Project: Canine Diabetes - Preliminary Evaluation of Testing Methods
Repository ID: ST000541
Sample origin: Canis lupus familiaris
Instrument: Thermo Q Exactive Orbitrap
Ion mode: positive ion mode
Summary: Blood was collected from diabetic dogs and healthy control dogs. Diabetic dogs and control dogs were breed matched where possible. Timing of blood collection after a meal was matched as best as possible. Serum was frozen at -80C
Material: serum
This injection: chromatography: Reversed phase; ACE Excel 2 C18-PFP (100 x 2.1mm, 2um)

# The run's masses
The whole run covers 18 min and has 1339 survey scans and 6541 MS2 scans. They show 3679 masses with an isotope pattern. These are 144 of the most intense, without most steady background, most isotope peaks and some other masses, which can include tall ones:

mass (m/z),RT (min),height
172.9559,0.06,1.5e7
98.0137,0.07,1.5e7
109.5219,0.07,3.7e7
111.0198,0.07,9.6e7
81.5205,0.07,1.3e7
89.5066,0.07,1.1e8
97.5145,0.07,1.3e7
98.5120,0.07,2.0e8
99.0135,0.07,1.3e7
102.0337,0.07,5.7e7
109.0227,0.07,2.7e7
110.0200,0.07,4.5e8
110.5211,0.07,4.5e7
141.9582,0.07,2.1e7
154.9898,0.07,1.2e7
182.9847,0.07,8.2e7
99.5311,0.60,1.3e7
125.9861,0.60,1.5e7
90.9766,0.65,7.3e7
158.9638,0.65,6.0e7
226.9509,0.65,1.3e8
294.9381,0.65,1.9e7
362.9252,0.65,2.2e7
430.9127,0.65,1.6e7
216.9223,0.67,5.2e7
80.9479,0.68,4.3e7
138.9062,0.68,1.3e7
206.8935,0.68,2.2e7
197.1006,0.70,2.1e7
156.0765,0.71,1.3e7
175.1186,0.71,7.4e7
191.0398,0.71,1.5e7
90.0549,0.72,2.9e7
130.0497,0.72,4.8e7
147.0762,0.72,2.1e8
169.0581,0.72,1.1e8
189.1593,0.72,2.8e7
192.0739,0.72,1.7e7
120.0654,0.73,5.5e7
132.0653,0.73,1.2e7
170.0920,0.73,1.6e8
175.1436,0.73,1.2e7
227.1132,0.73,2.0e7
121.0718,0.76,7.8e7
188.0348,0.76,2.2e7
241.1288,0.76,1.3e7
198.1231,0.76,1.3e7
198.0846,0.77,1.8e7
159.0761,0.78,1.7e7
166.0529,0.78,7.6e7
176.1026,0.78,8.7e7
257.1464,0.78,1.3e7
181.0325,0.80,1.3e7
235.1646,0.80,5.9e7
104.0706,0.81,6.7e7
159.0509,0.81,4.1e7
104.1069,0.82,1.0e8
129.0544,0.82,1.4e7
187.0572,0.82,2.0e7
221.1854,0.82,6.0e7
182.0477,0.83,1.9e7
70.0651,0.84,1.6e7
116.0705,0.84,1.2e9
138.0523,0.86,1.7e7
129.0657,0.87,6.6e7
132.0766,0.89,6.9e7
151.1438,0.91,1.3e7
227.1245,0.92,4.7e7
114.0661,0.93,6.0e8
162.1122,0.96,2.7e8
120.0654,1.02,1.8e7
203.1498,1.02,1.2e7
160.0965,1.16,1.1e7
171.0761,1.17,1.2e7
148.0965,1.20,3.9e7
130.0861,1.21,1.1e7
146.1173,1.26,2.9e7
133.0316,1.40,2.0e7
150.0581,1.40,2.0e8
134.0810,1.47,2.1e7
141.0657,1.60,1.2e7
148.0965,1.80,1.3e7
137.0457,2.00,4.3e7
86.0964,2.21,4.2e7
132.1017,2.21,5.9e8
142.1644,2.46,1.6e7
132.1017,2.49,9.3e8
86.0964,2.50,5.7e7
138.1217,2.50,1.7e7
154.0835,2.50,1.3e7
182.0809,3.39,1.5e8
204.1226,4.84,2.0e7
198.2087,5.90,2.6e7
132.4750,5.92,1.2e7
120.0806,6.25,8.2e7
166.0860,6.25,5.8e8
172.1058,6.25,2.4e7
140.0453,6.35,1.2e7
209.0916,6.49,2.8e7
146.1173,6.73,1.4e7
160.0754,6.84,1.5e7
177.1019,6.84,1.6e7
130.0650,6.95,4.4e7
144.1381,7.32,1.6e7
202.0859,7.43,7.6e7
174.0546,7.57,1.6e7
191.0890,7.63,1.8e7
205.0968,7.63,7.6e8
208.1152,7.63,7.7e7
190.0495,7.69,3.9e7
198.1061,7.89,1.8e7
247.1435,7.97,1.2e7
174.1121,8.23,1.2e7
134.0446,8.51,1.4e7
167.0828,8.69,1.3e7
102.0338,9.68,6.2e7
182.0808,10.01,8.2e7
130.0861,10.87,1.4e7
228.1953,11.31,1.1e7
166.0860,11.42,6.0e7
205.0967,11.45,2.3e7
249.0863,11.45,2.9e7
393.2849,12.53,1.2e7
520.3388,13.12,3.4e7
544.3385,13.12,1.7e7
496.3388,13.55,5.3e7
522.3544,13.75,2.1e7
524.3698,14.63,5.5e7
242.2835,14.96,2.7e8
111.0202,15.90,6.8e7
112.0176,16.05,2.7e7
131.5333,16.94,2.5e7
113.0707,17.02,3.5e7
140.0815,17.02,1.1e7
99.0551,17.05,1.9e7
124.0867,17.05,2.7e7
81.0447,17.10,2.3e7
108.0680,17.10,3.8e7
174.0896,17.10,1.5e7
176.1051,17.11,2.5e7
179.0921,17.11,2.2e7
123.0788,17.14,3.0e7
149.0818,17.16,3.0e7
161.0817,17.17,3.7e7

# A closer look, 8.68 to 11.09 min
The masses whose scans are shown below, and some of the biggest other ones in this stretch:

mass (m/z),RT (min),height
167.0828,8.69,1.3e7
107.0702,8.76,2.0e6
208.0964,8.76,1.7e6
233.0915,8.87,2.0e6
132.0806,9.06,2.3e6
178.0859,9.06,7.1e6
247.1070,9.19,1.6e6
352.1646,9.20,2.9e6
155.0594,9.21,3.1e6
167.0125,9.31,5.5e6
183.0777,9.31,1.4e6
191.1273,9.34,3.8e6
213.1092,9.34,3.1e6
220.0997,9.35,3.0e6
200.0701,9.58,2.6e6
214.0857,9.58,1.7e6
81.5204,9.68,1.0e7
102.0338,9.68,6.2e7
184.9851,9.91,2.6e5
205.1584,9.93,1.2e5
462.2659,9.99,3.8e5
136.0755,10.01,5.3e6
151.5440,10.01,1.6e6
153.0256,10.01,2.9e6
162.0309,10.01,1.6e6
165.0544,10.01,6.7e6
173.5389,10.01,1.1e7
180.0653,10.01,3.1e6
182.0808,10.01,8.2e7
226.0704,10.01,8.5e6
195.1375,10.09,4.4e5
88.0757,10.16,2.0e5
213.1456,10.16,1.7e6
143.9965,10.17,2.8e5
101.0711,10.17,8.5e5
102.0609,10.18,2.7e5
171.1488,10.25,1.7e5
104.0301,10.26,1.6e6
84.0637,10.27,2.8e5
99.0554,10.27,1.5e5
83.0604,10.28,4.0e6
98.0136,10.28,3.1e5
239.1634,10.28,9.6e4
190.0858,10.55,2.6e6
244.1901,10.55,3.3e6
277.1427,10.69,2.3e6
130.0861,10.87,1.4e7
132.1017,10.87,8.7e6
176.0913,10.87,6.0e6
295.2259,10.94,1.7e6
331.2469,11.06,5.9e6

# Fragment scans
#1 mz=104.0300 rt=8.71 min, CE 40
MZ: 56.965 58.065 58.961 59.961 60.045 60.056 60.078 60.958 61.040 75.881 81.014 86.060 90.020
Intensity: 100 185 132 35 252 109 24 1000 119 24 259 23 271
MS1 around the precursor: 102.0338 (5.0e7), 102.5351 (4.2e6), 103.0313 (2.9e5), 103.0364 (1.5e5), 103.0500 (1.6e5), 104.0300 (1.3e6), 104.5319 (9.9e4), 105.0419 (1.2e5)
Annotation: Unknown.

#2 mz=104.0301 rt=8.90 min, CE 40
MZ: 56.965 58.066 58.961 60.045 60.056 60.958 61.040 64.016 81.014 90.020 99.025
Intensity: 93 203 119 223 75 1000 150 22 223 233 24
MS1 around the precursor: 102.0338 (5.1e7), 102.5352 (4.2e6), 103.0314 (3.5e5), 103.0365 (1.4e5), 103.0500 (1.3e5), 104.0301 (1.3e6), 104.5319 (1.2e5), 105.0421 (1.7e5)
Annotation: No confident match or formula.

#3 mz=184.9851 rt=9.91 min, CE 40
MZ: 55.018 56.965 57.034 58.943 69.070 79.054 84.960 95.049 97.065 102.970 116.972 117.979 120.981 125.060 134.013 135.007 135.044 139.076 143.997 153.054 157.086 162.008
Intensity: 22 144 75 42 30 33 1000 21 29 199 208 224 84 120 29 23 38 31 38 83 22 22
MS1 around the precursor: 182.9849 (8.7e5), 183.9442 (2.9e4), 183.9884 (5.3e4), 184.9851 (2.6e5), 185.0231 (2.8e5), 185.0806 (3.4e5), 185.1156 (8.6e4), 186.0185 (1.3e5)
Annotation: Likely inorganic or metal-containing ion. The spectrum may be mixed.

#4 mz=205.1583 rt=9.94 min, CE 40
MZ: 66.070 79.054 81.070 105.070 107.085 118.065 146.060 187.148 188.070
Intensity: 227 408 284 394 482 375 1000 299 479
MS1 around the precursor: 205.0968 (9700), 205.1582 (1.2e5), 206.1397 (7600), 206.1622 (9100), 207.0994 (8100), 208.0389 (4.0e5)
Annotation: Ion formula C14H21O+; adduct and structure open. This scan alone may not settle the call. Some main peaks are unassigned, so the spectrum may be mixed.

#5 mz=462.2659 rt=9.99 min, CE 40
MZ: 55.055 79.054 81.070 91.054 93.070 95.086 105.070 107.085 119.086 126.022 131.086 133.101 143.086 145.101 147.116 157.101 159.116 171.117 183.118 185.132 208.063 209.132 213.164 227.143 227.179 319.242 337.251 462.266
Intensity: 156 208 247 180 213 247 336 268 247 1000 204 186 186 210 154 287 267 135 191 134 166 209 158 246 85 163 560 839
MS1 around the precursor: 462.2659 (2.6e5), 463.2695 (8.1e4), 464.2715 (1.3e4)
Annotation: Best ion formula, uncertain: C26H40NO4S+.
Fragment ions: 55.055 C4H7+; 79.054 C6H7+; 81.070 C6H9+; 91.054 C7H7+; 93.070 C7H9+; 95.086 C7H11+; 105.070 C8H9+; 107.085 C8H11+; 119.086 C9H11+; 126.022 C2H8NO3S+; 131.086 C10H11+; 133.101 C10H13+; 143.086 C11H11+; 145.101 C11H13+; 147.116 C11H15+; 157.101 C12H13+; 159.116 C12H15+; 171.117 C13H15+; 183.118 C14H15+; 185.132 C14H17+; 208.063 C7H14NO4S+; 209.132 C16H17+; 213.164 C16H21+; 227.143 C16H19O+; 227.179 C17H23+; 319.242 C24H31+; 462.266 C26H40NO4S+ (precursor)

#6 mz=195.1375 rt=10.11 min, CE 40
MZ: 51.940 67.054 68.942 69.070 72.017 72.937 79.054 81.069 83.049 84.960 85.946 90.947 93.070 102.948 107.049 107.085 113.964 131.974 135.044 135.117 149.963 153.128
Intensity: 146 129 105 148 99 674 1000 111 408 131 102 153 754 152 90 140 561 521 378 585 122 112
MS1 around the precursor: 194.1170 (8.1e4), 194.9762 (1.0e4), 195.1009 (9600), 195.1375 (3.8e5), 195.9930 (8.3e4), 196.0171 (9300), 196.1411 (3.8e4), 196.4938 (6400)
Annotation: Ion formula C12H19O2+; adduct and structure open.
Fragment ions: 67.054 C5H7+ (C7H12O2 lost); 69.070 C5H9+ (C7H10O2 lost); 79.054 C6H7+ (C6H12O2 lost); 81.069 C6H9+ (C6H10O2 lost); 83.049 C5H7O+ (C7H12O lost); 93.070 C7H9+ (C5H10O2 lost); 107.049 C7H7O+ (C5H12O lost); 107.085 C8H11+ (C4H8O2 lost); 135.117 C10H15+ (C2H4O2 lost); 153.128 C10H17O+ (C2H2O lost)
Chance of each structure for C12H18O2 [M+H]+: Myrtenyl acetate, CC(=O)OCC1=CCC2CC1C2(C)C 0.09; (2,6-dimethyl-6-bicyclo[3.1.1]hept-2-enyl)methyl acetate, CC(=O)OCC1(C)C2CC=C(C)C1C2 0.03; other 0.88

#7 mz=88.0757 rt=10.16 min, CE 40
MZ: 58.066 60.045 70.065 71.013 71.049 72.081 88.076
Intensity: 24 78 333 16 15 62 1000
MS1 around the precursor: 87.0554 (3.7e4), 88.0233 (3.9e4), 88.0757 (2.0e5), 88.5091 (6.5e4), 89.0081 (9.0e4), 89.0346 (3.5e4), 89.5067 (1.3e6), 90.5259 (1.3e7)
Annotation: Likely formula C4H9NO ([M+H]+, ion C4H10NO+).
Fragment ions: 58.066 C3H8N+ (CH2O lost); 60.045 C2H6NO+ (C2H4 lost); 70.065 C4H8N+ (H2O lost); 71.049 C4H7O+ (NH3 lost); 88.076 C4H10NO+ (precursor)
Chance of each structure for C4H9NO [M+H]+: 2-(1-Aziridinyl)ethanol, OCCN1CC1 0.08; pyrrolidin-3-ol, OC1CCNC1 0.04; other 0.88

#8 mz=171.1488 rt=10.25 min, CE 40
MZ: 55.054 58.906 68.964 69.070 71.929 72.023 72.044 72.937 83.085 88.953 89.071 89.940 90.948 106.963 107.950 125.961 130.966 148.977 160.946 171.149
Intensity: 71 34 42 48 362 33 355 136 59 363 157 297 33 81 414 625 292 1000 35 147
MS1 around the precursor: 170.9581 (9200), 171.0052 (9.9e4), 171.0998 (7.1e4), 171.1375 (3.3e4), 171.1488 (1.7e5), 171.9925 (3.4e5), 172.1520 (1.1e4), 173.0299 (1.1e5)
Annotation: Best ion formula, uncertain: C9H19N2O+. Some main peaks are unassigned, so the spectrum may be mixed. The spectrum may be mixed.

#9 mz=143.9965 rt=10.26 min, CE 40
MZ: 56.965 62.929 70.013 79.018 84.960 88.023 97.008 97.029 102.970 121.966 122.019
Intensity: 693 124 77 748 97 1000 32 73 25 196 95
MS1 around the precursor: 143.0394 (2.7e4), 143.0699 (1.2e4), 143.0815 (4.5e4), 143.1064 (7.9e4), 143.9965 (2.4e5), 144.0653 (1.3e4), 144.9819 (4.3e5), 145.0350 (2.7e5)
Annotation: Not annotated.

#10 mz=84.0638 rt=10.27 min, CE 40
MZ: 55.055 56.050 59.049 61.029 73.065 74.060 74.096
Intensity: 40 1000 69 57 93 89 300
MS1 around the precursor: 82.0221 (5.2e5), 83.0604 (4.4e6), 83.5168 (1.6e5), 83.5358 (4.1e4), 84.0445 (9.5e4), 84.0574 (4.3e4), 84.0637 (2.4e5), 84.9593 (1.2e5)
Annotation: Ion formula C4H7N2+; adduct and structure open. The selected precursor is its M+1 isotope peak. The spectrum may be mixed.

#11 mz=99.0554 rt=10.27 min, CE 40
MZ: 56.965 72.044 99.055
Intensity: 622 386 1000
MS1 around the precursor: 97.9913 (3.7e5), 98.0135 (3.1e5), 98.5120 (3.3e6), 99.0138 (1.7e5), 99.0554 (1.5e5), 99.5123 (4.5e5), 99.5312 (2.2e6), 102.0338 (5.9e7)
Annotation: Ion formula C4H7N2O+; adduct and structure open. This scan alone may not settle the call. The spectrum may be mixed.

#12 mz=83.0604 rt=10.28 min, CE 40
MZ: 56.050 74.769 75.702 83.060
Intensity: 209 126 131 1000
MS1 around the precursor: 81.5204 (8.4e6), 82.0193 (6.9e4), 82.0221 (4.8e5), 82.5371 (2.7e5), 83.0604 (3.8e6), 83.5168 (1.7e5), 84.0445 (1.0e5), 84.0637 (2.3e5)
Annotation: Ion formula C4H7N2+; adduct and structure open. This scan alone may not settle the call.

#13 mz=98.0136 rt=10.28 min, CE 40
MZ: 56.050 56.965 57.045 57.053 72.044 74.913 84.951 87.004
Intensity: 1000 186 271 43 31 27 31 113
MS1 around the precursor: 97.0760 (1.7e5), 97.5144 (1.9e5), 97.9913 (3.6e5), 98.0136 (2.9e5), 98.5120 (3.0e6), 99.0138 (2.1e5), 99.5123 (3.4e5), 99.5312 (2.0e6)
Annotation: Unknown. The spectrum may be mixed.

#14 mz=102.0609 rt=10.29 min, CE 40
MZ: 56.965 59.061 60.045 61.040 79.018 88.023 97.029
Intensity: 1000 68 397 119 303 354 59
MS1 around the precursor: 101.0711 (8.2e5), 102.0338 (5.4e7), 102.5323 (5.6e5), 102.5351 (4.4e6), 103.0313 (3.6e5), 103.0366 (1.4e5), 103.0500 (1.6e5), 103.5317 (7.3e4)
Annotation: Unassigned. The spectrum may be mixed.

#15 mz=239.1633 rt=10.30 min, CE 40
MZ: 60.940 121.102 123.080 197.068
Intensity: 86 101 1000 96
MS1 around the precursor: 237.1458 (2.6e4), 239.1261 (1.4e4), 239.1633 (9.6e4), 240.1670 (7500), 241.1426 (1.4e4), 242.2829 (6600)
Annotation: Best ion formula, uncertain: C14H23O3+. This scan alone may not settle the call.
Fragment ions: 121.102 C9H13+ (C5H10O3 lost); 123.080 C8H11O+ (C6H12O2 lost)

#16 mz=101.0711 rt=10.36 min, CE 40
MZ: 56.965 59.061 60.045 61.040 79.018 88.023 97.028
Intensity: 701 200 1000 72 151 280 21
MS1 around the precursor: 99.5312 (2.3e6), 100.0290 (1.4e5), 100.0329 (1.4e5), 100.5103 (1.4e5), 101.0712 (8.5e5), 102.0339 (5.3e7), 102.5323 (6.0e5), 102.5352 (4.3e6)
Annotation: Best ion formula, uncertain: C4H9N2O+.
Fragment ions: 59.061 C2H7N2+ (C2H2O lost); 60.045 C2H6NO+ (C2H3N lost)

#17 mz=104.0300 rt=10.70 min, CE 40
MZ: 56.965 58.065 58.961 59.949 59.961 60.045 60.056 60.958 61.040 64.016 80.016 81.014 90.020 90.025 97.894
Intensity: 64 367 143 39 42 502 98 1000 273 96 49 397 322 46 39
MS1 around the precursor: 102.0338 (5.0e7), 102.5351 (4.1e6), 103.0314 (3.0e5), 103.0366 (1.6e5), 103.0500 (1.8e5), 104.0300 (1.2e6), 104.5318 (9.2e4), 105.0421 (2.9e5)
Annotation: Unknown.

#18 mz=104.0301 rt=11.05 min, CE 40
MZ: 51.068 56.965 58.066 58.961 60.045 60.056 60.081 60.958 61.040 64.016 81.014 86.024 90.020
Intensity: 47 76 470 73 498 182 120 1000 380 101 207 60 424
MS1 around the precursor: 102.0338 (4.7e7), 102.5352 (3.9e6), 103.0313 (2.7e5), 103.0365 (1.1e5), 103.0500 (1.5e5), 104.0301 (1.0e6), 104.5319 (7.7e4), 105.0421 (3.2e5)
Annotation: No annotation.

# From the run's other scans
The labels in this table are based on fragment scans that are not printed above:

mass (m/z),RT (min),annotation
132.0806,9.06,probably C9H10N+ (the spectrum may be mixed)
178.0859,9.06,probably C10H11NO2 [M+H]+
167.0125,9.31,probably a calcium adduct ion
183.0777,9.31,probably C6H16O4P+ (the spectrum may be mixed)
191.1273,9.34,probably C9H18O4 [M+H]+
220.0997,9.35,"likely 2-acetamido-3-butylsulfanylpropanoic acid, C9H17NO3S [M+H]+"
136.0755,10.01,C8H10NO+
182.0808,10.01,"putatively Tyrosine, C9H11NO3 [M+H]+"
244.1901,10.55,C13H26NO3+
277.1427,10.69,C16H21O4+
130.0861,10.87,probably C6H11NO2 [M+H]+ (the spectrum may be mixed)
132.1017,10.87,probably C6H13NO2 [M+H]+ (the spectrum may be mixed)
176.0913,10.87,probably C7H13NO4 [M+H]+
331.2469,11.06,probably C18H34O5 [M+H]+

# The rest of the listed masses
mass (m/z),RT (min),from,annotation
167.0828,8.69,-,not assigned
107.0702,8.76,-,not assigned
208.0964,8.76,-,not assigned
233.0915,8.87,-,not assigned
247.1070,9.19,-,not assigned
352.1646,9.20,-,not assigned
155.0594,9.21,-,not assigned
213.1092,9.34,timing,probably [M+Na]+ of the molecule that gives 191.1273 (C9H18O4)
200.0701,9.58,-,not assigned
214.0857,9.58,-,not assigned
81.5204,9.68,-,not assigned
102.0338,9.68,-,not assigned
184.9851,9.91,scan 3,probably an inorganic or metal-containing ion
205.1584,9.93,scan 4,probably C14H21O+ (the spectrum may be mixed)
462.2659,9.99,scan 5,tentatively C26H40NO4S+
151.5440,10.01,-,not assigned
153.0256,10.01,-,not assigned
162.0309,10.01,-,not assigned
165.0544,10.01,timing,probably [M+H-NH3]+ of the molecule that gives 182.0808 (putatively Tyrosine)
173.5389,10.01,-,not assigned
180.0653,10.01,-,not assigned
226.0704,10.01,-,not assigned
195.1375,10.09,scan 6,C12H19O2+
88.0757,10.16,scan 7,probably C4H9NO [M+H]+
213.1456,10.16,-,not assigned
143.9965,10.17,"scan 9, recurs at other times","not assigned (perhaps background, or a peak's tail)"
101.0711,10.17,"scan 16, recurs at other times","tentatively C4H9N2O+ (perhaps background, or a peak's tail)"
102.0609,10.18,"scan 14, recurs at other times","not assigned (perhaps background, or a peak's tail)"
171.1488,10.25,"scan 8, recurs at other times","tentatively C9H19N2O+ (the spectrum may be mixed) (perhaps background, or a peak's tail)"
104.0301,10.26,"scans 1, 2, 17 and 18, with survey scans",probably an isotope peak of 102.0338
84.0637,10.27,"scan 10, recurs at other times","perhaps an isotope peak of C4H7N2+ (perhaps background, or a peak's tail)"
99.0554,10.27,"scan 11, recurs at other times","probably C4H7N2O+ (the spectrum may be mixed) (perhaps background, or a peak's tail)"
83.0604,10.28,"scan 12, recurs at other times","probably C4H7N2+ (perhaps background, or a peak's tail)"
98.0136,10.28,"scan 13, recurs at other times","not assigned (perhaps background, or a peak's tail)"
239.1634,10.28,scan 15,tentatively C14H23O3+
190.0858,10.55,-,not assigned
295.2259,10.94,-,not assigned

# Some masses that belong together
- At 9.34 min, 2 masses probably come from one molecule, C9H18O4: 191.1273 [M+H]+ and 213.1092 [M+Na]+.
- At 10.01 min, 2 masses probably come from one molecule, putatively Tyrosine (C9H11NO3): 182.0808 [M+H]+ and 165.0544 [M+H-NH3]+.